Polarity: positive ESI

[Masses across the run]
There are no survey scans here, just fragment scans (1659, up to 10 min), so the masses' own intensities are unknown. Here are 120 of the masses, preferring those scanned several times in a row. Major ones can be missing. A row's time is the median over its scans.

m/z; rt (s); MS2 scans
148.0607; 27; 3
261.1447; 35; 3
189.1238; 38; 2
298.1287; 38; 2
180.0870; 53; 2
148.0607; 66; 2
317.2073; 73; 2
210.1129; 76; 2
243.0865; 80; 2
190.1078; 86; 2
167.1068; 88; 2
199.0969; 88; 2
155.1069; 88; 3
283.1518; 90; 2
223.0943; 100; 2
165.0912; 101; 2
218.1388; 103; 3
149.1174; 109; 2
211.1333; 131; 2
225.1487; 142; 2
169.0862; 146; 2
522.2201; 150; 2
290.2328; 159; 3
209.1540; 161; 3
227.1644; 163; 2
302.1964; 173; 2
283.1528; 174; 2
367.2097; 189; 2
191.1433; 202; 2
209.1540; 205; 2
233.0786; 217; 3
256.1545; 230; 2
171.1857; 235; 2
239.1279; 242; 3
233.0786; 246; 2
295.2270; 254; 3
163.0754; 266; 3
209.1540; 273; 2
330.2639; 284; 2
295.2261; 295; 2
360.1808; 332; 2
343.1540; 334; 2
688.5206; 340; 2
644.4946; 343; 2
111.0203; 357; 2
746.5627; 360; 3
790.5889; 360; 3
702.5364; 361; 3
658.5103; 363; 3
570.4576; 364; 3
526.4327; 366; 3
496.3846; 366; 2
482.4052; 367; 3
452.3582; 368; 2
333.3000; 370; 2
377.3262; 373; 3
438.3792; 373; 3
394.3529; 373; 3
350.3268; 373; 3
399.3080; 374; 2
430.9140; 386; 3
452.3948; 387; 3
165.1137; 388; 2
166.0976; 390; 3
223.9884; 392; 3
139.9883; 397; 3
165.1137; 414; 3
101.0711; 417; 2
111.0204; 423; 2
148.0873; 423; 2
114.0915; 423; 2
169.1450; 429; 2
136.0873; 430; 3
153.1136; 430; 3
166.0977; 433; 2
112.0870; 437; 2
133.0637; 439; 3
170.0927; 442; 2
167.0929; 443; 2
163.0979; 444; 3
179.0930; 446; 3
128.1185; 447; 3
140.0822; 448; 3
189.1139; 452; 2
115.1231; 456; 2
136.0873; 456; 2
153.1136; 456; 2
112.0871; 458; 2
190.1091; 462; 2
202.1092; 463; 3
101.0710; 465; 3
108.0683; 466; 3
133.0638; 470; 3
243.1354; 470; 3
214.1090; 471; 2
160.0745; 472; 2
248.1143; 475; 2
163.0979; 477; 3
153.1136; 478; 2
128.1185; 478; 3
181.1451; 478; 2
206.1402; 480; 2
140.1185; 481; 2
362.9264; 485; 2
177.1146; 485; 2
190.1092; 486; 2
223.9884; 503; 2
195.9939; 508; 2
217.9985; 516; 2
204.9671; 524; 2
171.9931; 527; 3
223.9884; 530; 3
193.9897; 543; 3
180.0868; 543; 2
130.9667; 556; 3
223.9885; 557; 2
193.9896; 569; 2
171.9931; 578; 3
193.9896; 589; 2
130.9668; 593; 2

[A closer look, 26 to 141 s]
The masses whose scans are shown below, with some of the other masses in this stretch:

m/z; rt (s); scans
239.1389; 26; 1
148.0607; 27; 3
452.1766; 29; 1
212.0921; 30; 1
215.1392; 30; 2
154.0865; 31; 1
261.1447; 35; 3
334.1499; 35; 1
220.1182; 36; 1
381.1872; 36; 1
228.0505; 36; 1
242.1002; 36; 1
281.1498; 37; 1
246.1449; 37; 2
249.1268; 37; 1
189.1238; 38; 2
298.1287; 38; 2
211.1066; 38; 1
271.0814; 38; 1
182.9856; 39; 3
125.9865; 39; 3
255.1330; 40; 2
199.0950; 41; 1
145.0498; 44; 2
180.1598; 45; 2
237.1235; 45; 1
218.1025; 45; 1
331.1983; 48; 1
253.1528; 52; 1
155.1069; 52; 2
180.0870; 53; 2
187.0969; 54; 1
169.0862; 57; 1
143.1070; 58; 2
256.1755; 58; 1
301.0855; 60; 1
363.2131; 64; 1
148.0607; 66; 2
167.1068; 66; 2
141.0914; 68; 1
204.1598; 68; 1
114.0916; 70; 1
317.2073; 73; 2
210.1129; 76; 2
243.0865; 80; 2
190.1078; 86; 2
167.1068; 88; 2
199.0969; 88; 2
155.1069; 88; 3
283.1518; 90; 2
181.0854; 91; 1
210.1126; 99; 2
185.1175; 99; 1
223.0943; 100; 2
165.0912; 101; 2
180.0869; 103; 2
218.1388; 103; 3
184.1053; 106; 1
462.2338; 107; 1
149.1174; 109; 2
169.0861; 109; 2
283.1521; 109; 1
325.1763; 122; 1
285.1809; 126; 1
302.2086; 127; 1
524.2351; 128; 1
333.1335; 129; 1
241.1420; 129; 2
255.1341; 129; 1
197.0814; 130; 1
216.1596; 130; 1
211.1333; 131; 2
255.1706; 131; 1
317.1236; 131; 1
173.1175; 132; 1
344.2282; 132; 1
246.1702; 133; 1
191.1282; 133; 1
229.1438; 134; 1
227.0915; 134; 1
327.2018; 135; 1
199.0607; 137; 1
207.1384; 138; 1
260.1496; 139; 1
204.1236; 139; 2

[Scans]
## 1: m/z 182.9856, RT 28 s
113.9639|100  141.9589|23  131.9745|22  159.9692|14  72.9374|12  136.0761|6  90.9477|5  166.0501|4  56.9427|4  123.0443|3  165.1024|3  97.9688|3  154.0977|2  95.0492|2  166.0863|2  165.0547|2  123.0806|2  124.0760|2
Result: Reads as inorganic or metal-containing ion.

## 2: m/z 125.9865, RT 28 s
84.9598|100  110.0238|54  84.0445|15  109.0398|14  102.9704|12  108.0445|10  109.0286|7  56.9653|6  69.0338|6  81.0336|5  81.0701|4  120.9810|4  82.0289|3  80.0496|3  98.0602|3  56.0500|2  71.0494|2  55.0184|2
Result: Probably not a sample metabolite as such: calcium adduct ion, CaC3H4NO2+.

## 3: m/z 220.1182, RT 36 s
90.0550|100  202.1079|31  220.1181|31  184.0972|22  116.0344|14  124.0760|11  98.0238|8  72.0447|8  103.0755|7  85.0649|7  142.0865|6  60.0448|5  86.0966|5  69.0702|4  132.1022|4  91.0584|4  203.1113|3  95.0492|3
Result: [M+H]+ of pantothenic acid (C9H17NO5); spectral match. CC(C)(CO)C(O)C(=O)NCCC(=O)O.
Peak formulas, by exact mass:
  220.1181 = C9H18NO5+ precursor
  202.1079 = C9H16NO4+ (loss of H2O)
  184.0972 = C9H14NO3+ (loss of 2 H2O)
  142.0865 = C7H12NO2+ (loss of C2H6O3)
  124.0760 = C7H10NO+
  116.0344 = C4H6NO3+ (piece *C(=O)NCCC(=O)O)
  103.0755 = C5H11O2+ (piece *C(O)C(C)(C)CO)
  98.0238 = C4H4NO2+
  95.0492 = C6H7O+
  90.0550 = C3H8NO2+
  86.0966 = C5H12N+
  85.0649 = C5H9O+
  72.0447 = C3H6NO+
  69.0702 = C5H9+

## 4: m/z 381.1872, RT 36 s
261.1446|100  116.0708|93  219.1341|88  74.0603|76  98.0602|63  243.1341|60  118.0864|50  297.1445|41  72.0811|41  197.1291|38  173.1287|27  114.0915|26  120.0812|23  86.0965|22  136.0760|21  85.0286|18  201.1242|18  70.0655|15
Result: Likely formula C15H28N2O9 ([M+H]+, ion C15H29N2O9+).
Peak formulas, by exact mass:
  297.1445 = C14H21N2O5+
  261.1446 = C11H21N2O5+
  243.1341 = C11H19N2O4+
  219.1341 = C9H19N2O4+
  201.1242 = C9H17N2O3+
  197.1291 = C10H17N2O2+
  173.1287 = C8H17N2O2+
  136.0760 = C8H10NO+
  120.0812 = C8H10N+
  118.0864 = C5H12NO2+
  116.0708 = C5H10NO2+
  114.0915 = C6H12NO+
  98.0602 = C5H8NO+
  86.0965 = C5H12N+
  85.0286 = C4H5O2+
  74.0603 = C3H8NO+
  72.0811 = C4H10N+
  70.0655 = C4H8N+

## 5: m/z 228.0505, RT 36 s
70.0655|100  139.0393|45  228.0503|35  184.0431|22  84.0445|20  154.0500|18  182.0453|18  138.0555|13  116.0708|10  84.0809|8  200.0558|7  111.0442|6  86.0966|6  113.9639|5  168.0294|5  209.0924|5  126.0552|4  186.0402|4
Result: Likely formula C9H9NO6 ([M+H]+, ion C9H10NO6+).

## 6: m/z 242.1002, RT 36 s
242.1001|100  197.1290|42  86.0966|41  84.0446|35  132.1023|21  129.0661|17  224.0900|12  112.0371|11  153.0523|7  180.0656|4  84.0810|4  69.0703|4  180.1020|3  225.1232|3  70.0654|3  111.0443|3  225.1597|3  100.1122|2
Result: Elutes with scan 3, and together they fit one molecule, C9H17NO5, as [M+H]+ there and [M+Na]+ here. The ion is then C9H17NNaO5+.
Peak formulas, by exact mass:
  242.1001 = C9H17NNaO5+ precursor
  224.0900 = C9H15NNaO4+ (loss of H2O)
  153.0523 = C6H10NaO3+ (loss of C3H7NO2)
  132.1023 = C6H14NO2+
  112.0371 = C3H7NNaO2+
  111.0443 = C6H7O2+
  100.1122 = C6H14N+
  86.0966 = C5H12N+
  84.0810 = C5H10N+
  84.0446 = C4H6NO+
  70.0654 = C4H8N+
  69.0703 = C5H9+

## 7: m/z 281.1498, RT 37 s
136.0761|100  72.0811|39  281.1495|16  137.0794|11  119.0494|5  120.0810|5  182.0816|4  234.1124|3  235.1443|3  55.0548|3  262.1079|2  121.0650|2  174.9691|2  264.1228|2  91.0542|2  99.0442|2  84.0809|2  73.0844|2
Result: [M+H]+ of C14H20N2O4; a weak lead is Val-Tyr, CC(C)C(N)C(=O)NC(Cc1ccc(O)cc1)C(=O)O or something close to it. Likely class: Carboxylic acids and derivatives.
Possible structures for C14H20N2O4 [M+H]+ (probability):
  Val-Tyr, CC(C)C(N)C(=O)NC(Cc1ccc(O)cc1)C(=O)O (22%)
  Tyrosyl-Valine, CC(C)C(NC(=O)C(N)Cc1ccc(O)cc1)C(=O)O (5%)
  other (73%)
Peak formulas, by exact mass:
  281.1495 = C14H21N2O4+ precursor
  136.0761 = C8H10NO+
  120.0810 = C8H10N+
  119.0494 = C8H7O+
  72.0811 = C4H10N+

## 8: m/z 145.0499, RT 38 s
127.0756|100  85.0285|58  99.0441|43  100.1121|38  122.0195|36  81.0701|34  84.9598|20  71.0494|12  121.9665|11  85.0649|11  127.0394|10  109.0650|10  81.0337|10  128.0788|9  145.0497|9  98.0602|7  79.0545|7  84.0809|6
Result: Best ion formula, uncertain: C6H9O4+. Some main peaks are unassigned, so the spectrum may be mixed.

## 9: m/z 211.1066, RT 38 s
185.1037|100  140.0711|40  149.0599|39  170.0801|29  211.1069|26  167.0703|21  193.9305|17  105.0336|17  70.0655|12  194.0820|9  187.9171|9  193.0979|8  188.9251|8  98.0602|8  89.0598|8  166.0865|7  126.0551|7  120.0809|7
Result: Fragments with one fitting formula: 140.0711 C7H10NO2+, 126.0551 C6H8NO2+, 120.0809 C8H10N+, 98.0602 C5H8NO+, 89.0598 C4H9O2+, 70.0655 C4H8N+. No confident formula. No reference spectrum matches.

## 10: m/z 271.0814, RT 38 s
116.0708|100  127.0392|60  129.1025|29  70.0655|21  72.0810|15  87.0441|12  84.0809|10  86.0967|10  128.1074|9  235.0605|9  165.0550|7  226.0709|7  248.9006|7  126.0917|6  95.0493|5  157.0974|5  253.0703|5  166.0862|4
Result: Fragments with one fitting formula: 127.0392 C6H7O3+, 116.0708 C5H10NO2+, 95.0493 C6H7O+, 87.0441 C4H7O2+, 84.0809 C5H10N+, 70.0655 C4H8N+. Often a marker: 70.0655 (proline immonium); isomers are possible. No confident formula. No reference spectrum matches.

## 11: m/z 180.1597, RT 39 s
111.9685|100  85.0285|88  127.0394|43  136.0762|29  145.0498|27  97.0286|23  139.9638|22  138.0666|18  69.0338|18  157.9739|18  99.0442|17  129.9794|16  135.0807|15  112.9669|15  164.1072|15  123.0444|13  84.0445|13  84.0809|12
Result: Reads as inorganic or metal-containing ion. A better scan would help confirm this.

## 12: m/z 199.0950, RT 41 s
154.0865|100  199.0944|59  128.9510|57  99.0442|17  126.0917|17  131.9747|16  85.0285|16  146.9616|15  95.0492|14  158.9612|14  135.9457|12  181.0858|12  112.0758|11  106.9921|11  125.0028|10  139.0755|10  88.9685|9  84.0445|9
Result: Fragments with one fitting formula: 154.0865 C8H12NO2+, 126.0917 C7H12NO+, 99.0442 C5H7O2+, 95.0492 C6H7O+, 85.0285 C4H5O2+. No confident formula. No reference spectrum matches.

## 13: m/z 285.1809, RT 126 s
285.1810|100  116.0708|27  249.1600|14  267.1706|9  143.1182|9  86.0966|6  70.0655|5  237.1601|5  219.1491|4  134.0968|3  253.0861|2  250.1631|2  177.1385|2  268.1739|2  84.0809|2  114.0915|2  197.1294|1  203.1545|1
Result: Best ion formula, uncertain: C14H25N2O4+.
Peak formulas, by exact mass:
  285.1810 = C14H25N2O4+ precursor
  267.1706 = C14H23N2O3+ (loss of H2O)
  249.1600 = C14H21N2O2+ (loss of 2 H2O)
  237.1601 = C13H21N2O2+ (loss of CH4O2)
  219.1491 = C13H19N2O+
  203.1545 = C13H19N2+
  197.1294 = C10H17N2O2+ (loss of C4H8O2)
  177.1385 = C11H17N2+
  143.1182 = C7H15N2O+
  134.0968 = C9H12N+
  116.0708 = C5H10NO2+
  114.0915 = C6H12NO+
  86.0966 = C5H12N+
  84.0809 = C5H10N+
  70.0655 = C4H8N+

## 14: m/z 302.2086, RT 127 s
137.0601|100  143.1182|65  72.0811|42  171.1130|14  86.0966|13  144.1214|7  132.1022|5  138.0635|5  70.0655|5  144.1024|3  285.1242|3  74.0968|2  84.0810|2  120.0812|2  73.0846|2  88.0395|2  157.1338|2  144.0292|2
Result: Likely formula C14H27N3O4 ([M+H]+, ion C14H28N3O4+).
Possible structures for C14H27N3O4 [M+H]+ (probability):
  Ala-Val-Leu, CC(C)CC(NC(=O)C(NC(=O)C(C)N)C(C)C)C(=O)O (19%)
  Ala-Val-Ile, CCC(C)C(NC(=O)C(NC(=O)C(C)N)C(C)C)C(=O)O (9%)
  other (72%)
Peak formulas, by exact mass:
  171.1130 = C8H15N2O2+
  143.1182 = C7H15N2O+
  137.0601 = C8H9O2+
  132.1022 = C6H14NO2+
  86.0966 = C5H12N+
  72.0811 = C4H10N+
  70.0655 = C4H8N+

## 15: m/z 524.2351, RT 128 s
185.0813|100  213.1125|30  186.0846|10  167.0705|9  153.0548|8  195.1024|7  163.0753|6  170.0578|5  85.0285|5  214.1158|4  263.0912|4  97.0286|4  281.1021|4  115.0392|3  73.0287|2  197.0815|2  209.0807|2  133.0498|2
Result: Likely formula C22H34O13 ([M+NH4]+, ion C22H38NO13+).
Peak formulas, by exact mass:
  213.1125 = C11H17O4+
  195.1024 = C11H15O3+
  185.0813 = C9H13O4+
  167.0705 = C9H11O3+
  163.0753 = C10H11O2+
  153.0548 = C8H9O3+
  85.0285 = C4H5O2+

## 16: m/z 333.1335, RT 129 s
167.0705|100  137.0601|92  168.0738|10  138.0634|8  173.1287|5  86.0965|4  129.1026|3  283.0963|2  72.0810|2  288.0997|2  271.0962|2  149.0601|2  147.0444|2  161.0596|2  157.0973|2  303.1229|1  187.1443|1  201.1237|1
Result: Ion formula C18H21O6+; adduct and structure open. Likely class: Flavonoids.
Peak formulas, by exact mass:
  167.0705 = C9H11O3+
  137.0601 = C8H9O2+

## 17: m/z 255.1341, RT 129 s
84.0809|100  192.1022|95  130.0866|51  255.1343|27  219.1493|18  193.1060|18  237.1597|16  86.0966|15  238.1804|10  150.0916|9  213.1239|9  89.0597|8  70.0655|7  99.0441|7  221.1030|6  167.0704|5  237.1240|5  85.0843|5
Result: Likely formula C12H18N2O4 ([M+H]+, ion C12H19N2O4+). Likely class: Carboxylic acids and derivatives.
Possible structures for C12H18N2O4 [M+H]+ (probability):
  Pyridosine, Cc1cc(=O)c(O)cn1CCCCC(N)C(=O)O (27%)
  6-(2-acetyl-3-hydroxypyrrol-1-yl)-2-aminohexanoic acid, CC(=O)c1c(O)ccn1CCCCC(N)C(=O)O (3%)
  other (70%)
Peak formulas, by exact mass:
  255.1343 = C12H19N2O4+ precursor
  237.1240 = C12H17N2O3+ (loss of H2O)
  213.1239 = C10H17N2O3+ (loss of C2H2O)
  192.1022 = C11H14NO2+ (loss of CH5NO2)
  167.0704 = C9H11O3+ (loss of C3H8N2O)
  150.0916 = C9H12NO+
  130.0866 = C6H12NO2+
  99.0441 = C5H7O2+
  89.0597 = C4H9O2+
  86.0966 = C5H12N+
  84.0809 = C5H10N+
  70.0655 = C4H8N+

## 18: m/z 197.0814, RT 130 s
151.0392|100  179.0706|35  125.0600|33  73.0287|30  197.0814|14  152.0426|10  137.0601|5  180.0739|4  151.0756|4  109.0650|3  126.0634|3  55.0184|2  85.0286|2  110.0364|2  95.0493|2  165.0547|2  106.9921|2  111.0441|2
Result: Ion formula C10H13O4+; adduct and structure open. Likely class: Organooxygen compounds.
Peak formulas, by exact mass:
  197.0814 = C10H13O4+ precursor
  179.0706 = C10H11O3+ (loss of H2O)
  151.0392 = C8H7O3+ (loss of C2H6O)
  137.0601 = C8H9O2+ (loss of C2H4O2)
  125.0600 = C7H9O2+ (loss of C3H4O2)
  73.0287 = C3H5O2+

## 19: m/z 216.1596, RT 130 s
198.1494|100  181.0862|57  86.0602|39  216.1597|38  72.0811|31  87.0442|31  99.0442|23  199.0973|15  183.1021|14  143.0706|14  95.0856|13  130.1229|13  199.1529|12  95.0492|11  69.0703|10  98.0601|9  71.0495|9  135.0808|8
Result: Likely formula C11H21NO3 ([M+H]+, ion C11H22NO3+).
Peak formulas, by exact mass:
  216.1597 = C11H22NO3+ precursor
  198.1494 = C11H20NO2+ (loss of H2O)
  143.0706 = C7H11O3+ (loss of C4H11N)
  135.0808 = C9H11O+
  130.1229 = C7H16NO+ (loss of C4H6O2)
  99.0442 = C5H7O2+
  98.0601 = C5H8NO+
  95.0856 = C7H11+
  95.0492 = C6H7O+
  87.0442 = C4H7O2+
  86.0602 = C4H8NO+
  72.0811 = C4H10N+
  71.0495 = C4H7O+
  69.0703 = C5H9+

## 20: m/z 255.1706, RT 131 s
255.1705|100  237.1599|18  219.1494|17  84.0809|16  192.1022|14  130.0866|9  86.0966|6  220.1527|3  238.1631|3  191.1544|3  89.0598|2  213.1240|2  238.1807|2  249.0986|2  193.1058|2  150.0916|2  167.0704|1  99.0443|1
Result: Best ion formula, uncertain: C13H23N2O3+.
Possible structures for C13H22N2O3 [M+H]+ (probability):
  CCC=CC=CC(=O)NC(CCCCN)C(=O)O (in silico) (12%)
  other (88%)
Peak formulas, by exact mass:
  255.1705 = C13H23N2O3+ precursor
  237.1599 = C13H21N2O2+ (loss of H2O)
  219.1494 = C13H19N2O+ (loss of 2 H2O)
  213.1240 = C10H17N2O3+ (loss of C3H6)
  192.1022 = C11H14NO2+
  191.1544 = C12H19N2+ (loss of CH2O2 + H2O)
  167.0704 = C9H11O3+ (loss of C4H12N2)
  150.0916 = C9H12NO+
  130.0866 = C6H12NO2+
  99.0443 = C5H7O2+
  86.0966 = C5H12N+
  84.0809 = C5H10N+

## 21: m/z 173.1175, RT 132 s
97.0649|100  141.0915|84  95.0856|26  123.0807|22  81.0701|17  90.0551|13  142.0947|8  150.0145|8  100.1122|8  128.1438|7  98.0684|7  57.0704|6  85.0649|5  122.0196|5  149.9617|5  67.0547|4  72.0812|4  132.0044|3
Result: Ion formula C9H17O3+; adduct and structure open.
Peak formulas, by exact mass:
  141.0915 = C8H13O2+ (loss of CH4O)
  123.0807 = C8H11O+
  97.0649 = C6H9O+ (loss of C3H8O2)
  95.0856 = C7H11+ (loss of C2H6O3)
  85.0649 = C5H9O+ (loss of C4H8O2)
  81.0701 = C6H9+ (loss of C3H8O3)
  67.0547 = C5H7+
  57.0704 = C4H9+

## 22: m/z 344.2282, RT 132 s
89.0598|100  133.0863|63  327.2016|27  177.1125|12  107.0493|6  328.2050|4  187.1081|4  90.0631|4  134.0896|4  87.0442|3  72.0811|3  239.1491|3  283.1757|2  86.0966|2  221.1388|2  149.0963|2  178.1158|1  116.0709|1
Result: [M+NH4]+ of C14H30O8: heptaethylene glycol, OCCOCCOCCOCCOCCOCCOCCO.
Possible structures for C14H30O8 [M+NH4]+ (probability):
  heptaethylene glycol, OCCOCCOCCOCCOCCOCCOCCO (96%)
  other (4%)
Peak formulas, by exact mass:
  327.2016 = C14H31O8+ (loss of NH3)
  177.1125 = C8H17O4+ (piece *CCOCCOCCOCCO)
  133.0863 = C6H13O3+ (piece *CCOCCOCCO)
  107.0493 = C7H7O+
  89.0598 = C4H9O2+ (piece *CCOCCO)

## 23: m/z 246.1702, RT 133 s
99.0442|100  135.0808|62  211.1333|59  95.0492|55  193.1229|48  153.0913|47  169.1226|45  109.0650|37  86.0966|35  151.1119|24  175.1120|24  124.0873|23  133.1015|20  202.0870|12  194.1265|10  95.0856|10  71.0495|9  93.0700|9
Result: Ion formula C12H24NO4+; adduct and structure open.
Peak formulas, by exact mass:
  211.1333 = C12H19O3+ (loss of H2O + NH3)
  193.1229 = C12H17O2+ (loss of 2 H2O + NH3)
  175.1120 = C12H15O+
  169.1226 = C10H17O2+ (loss of C2H7NO2)
  153.0913 = C9H13O2+
  151.1119 = C10H15O+
  135.0808 = C9H11O+
  133.1015 = C10H13+
  109.0650 = C7H9O+
  99.0442 = C5H7O2+
  95.0856 = C7H11+
  95.0492 = C6H7O+
  93.0700 = C7H9+
  71.0495 = C4H7O+

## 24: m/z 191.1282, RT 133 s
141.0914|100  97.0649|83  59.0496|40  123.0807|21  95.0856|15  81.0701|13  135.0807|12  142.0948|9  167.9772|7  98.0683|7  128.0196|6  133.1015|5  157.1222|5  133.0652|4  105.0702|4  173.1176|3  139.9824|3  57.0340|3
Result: Likely formula C9H18O4 ([M+H]+, ion C9H19O4+).
Possible structures for C9H18O4 [M+H]+ (probability):
  2-(methoxymethyl)-4,6-dimethyloxane-3,5-diol, COCC1OC(C)C(O)C(C)C1O (4%)
  methyl (6S)-6,8-dihydroxyoctanoate, COC(=O)CCCCC(O)CCO (4%)
  2-(methoxymethyl)-5,6-dimethyloxane-3,4-diol, COCC1OC(C)C(C)C(O)C1O (4%)
  other (88%)
Peak formulas, by exact mass:
  141.0914 = C8H13O2+
  123.0807 = C8H11O+
  105.0702 = C8H9+
  97.0649 = C6H9O+
  95.0856 = C7H11+
  81.0701 = C6H9+
  59.0496 = C3H7O+

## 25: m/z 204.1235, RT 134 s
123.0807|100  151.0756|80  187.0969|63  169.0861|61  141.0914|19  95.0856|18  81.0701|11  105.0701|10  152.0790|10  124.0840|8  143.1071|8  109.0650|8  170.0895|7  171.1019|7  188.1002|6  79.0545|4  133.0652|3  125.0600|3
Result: Ion formula C9H18NO4+; adduct and structure open.
Peak formulas, by exact mass:
  187.0969 = C9H15O4+ (loss of NH3)
  169.0861 = C9H13O3+ (loss of H2O + NH3)
  151.0756 = C9H11O2+ (loss of 2 H2O + NH3)
  143.1071 = C8H15O2+ (loss of CH3NO2)
  141.0914 = C8H13O2+ (loss of CH5NO2)
  123.0807 = C8H11O+
  109.0650 = C7H9O+
  105.0701 = C8H9+
  95.0856 = C7H11+
  81.0701 = C6H9+
  79.0545 = C6H7+

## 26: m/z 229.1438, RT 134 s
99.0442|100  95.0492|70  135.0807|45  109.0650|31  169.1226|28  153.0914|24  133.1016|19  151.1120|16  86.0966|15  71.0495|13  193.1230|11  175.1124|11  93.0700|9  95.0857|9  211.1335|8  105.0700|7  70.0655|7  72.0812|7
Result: C12H21O4+ fits the precursor's mass; [M+H]+ of C12H20O4. Structure not assigned.
Peak formulas, by exact mass:
  211.1335 = C12H19O3+ (loss of H2O)
  193.1230 = C12H17O2+ (loss of 2 H2O)
  175.1124 = C12H15O+ (loss of 3 H2O)
  169.1226 = C10H17O2+ (loss of C2H4O2)
  153.0914 = C9H13O2+ (loss of C3H8O2)
  151.1120 = C10H15O+ (loss of C2H6O3)
  135.0807 = C9H11O+
  133.1016 = C10H13+
  109.0650 = C7H9O+
  105.0700 = C8H9+
  99.0442 = C5H7O2+
  95.0857 = C7H11+
  95.0492 = C6H7O+
  93.0700 = C7H9+
  71.0495 = C4H7O+

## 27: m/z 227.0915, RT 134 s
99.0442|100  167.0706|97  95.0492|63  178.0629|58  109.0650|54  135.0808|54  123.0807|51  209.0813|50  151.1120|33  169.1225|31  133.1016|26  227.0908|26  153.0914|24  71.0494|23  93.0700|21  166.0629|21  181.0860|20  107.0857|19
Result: Level 4: C11H15O5+.
Peak formulas, by exact mass:
  227.0908 = C11H15O5+ precursor
  209.0813 = C11H13O4+ (loss of H2O)
  181.0860 = C10H13O3+ (loss of CH2O2)
  178.0629 = C10H10O3+•
  167.0706 = C9H11O3+ (loss of C2H4O2)
  166.0629 = C9H10O3+•
  153.0914 = C9H13O2+ (loss of C2H2O3)
  135.0808 = C9H11O+ (loss of C2H4O4)
  123.0807 = C8H11O+
  109.0650 = C7H9O+
  107.0857 = C8H11+
  99.0442 = C5H7O2+
  95.0492 = C6H7O+
  93.0700 = C7H9+
  71.0494 = C4H7O+

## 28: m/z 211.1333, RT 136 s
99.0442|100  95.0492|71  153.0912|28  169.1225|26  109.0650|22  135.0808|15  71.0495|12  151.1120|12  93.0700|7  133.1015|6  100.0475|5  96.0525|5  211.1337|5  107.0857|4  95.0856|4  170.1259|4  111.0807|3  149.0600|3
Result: Appears at about the same time as scan 26, and the two masses fit one molecule, C12H20O4, as [M+H]+ there and [M+H-H2O]+ here. The ion is then C12H19O3+.
Peak formulas, by exact mass:
  211.1337 = C12H19O3+ precursor
  169.1225 = C10H17O2+ (loss of C2H2O)
  153.0912 = C9H13O2+ (loss of C3H6O)
  151.1120 = C10H15O+ (loss of C2H4O2)
  135.0808 = C9H11O+ (loss of C3H8O2)
  133.1015 = C10H13+ (loss of C2H6O3)
  109.0650 = C7H9O+
  107.0857 = C8H11+
  99.0442 = C5H7O2+
  95.0492 = C6H7O+
  93.0700 = C7H9+
  71.0495 = C4H7O+

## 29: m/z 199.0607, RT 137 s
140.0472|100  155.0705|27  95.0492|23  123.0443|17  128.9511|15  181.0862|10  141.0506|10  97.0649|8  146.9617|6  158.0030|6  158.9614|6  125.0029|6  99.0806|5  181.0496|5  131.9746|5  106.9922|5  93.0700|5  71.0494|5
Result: Formula C9H10O5, ion [M+H]+. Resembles Syringic acid (COc1cc(C(=O)O)cc(OC)c1O) but not peak for peak; possibly an isomer.
Peak formulas, by exact mass:
  181.0496 = C9H9O4+ (loss of H2O)
  155.0705 = C8H11O3+ (loss of CO2)
  140.0472 = C7H8O3+•
  123.0443 = C7H7O2+ (loss of C2H4O3)
  95.0492 = C6H7O+

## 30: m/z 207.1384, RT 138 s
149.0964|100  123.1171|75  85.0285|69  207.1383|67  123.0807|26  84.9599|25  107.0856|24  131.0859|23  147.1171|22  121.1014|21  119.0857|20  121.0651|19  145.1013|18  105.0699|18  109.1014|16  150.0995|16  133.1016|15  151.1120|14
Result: Ion formula C13H19O2+; adduct and structure open.
Peak formulas, by exact mass:
  207.1383 = C13H19O2+ precursor
  151.1120 = C10H15O+ (loss of C3H4O)
  149.0964 = C10H13O+ (loss of C3H6O)
  147.1171 = C11H15+ (loss of C2H4O2)
  145.1013 = C11H13+ (loss of C2H6O2)
  133.1016 = C10H13+ (loss of C3H6O2)
  131.0859 = C10H11+ (loss of C3H8O2)
  123.1171 = C9H15+ (loss of C4H4O2)
  123.0807 = C8H11O+ (loss of C5H8O)
  121.1014 = C9H13+ (loss of C4H6O2)
  121.0651 = C8H9O+ (loss of C5H10O)
  119.0857 = C9H11+ (loss of C4H8O2)
  109.1014 = C8H13+ (loss of C5H6O2)
  107.0856 = C8H11+
  105.0699 = C8H9+
  85.0285 = C4H5O2+

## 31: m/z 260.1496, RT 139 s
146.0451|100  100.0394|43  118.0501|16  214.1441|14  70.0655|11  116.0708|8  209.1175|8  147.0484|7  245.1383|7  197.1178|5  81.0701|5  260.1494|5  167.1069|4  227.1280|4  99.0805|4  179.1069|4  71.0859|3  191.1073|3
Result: Likely formula C12H21NO5 ([M+H]+, ion C12H22NO5+). Likely class: Carboxylic acids and derivatives.
Peak formulas, by exact mass:
  260.1494 = C12H22NO5+ precursor
  214.1441 = C11H20NO3+ (loss of CH2O2)
  197.1178 = C11H17O3+ (loss of CH5NO2)
  167.1069 = C10H15O2+ (loss of C2H7NO3)
  146.0451 = C5H8NO4+
  118.0501 = C4H8NO3+
  116.0708 = C5H10NO2+
  100.0394 = C4H6NO2+
  81.0701 = C6H9+
  70.0655 = C4H8N+

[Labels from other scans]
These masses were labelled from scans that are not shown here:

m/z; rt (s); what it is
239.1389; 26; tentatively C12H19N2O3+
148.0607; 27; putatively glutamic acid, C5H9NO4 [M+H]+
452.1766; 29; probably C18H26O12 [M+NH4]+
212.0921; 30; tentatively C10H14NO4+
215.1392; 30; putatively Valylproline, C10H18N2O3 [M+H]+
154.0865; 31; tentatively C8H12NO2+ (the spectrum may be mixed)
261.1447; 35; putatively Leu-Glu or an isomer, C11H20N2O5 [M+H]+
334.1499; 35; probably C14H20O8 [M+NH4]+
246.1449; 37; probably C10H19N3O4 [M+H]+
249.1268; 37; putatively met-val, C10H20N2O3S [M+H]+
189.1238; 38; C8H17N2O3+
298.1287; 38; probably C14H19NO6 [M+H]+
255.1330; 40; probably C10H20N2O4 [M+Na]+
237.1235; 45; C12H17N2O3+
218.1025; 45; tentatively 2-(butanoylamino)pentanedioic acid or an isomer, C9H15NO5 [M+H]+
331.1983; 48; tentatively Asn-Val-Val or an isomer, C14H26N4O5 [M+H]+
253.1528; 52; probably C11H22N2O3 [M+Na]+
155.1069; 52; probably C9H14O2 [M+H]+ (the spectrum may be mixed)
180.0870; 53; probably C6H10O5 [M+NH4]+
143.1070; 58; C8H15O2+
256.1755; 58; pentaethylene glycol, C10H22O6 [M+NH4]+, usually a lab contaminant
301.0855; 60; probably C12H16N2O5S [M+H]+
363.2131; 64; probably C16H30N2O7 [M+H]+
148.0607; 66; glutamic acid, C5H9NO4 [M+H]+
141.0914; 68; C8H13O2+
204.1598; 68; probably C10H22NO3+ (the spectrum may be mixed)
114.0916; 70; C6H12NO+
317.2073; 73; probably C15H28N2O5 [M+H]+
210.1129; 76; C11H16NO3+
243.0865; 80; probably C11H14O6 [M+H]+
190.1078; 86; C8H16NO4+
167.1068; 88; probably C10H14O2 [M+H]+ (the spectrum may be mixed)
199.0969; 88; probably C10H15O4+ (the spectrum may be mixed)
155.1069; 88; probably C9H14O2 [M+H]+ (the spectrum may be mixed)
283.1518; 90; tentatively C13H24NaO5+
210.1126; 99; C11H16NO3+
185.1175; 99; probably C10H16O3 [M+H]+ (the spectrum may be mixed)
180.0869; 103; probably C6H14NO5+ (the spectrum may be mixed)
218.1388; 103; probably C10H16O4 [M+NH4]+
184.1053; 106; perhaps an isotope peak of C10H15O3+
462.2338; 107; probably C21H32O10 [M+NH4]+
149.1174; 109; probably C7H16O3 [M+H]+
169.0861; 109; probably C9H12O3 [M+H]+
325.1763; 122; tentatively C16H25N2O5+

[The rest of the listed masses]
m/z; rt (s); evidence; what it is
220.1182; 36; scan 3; putatively pantothenic acid, C9H17NO5 [M+H]+
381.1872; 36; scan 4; probably C15H28N2O9 [M+H]+
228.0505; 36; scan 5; probably C9H9NO6 [M+H]+
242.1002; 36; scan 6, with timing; probably [M+Na]+ of the molecule that gives 220.1182 (putatively pantothenic acid)
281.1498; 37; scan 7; tentatively Val-Tyr or an isomer, C14H20N2O4 [M+H]+
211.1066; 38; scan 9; unknown
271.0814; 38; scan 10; unknown
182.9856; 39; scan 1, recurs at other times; probably an inorganic or metal-containing ion (perhaps background, or a peak's tail)
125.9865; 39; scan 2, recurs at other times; probably a calcium adduct ion (perhaps background, or a peak's tail)
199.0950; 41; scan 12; unknown
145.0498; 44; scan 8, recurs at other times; tentatively C6H9O4+ (the spectrum may be mixed) (perhaps background, or a peak's tail)
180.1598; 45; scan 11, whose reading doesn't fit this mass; unknown
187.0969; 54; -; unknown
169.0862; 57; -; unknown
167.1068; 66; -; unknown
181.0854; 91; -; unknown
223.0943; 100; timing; probably [M+Na]+ of the molecule that gives 218.1388 (C10H16O4)
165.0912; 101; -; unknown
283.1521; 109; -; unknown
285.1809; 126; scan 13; tentatively C14H25N2O4+
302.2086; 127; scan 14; probably C14H27N3O4 [M+H]+
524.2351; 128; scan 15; probably C22H34O13 [M+NH4]+
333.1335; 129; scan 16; C18H21O6+
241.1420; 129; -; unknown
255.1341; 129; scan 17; probably C12H18N2O4 [M+H]+
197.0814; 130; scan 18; C10H13O4+
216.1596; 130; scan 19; probably C11H21NO3 [M+H]+
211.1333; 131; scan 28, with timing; probably [M+H-H2O]+ of the molecule that gives 229.1438 (C12H20O4)
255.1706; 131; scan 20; tentatively C13H23N2O3+
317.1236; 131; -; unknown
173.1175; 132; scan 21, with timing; probably [M+H-H2O]+ of the molecule that gives 191.1282 (C9H18O4)
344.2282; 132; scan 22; heptaethylene glycol, C14H30O8 [M+NH4]+, usually a lab contaminant
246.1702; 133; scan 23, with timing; probably [M+NH4]+ of the molecule that gives 229.1438 (C12H20O4)
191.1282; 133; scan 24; probably C9H18O4 [M+H]+
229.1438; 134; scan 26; probably C12H20O4 [M+H]+
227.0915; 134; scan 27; C11H15O5+
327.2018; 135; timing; probably [M+H]+ of the molecule that gives 344.2282 (heptaethylene glycol), usually a lab contaminant
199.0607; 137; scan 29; tentatively Syringic acid or an isomer, C9H10O5 [M+H]+
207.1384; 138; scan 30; C13H19O2+
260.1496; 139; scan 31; probably C12H21NO5 [M+H]+
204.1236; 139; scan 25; C9H18NO4+

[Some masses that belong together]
- At 36 s, 2 masses probably come from one molecule, putatively pantothenic acid (C9H17NO5): 220.1182 [M+H]+ and 242.1002 [M+Na]+.
- At 103 s, 2 masses probably come from one molecule, C10H16O4: 218.1388 [M+NH4]+ and 223.0943 [M+Na]+.
- At 132 s, 2 masses probably come from one molecule, heptaethylene glycol (C14H30O8), usually a lab contaminant: 344.2282 [M+NH4]+ and 327.2018 [M+H]+.
- At 133 s, 2 masses probably come from one molecule, C9H18O4: 191.1282 [M+H]+ and 173.1175 [M+H-H2O]+.
- At 134 s, 3 masses probably come from one molecule, C12H20O4: 229.1438 [M+H]+, 246.1702 [M+NH4]+ and 211.1333 [M+H-H2O]+.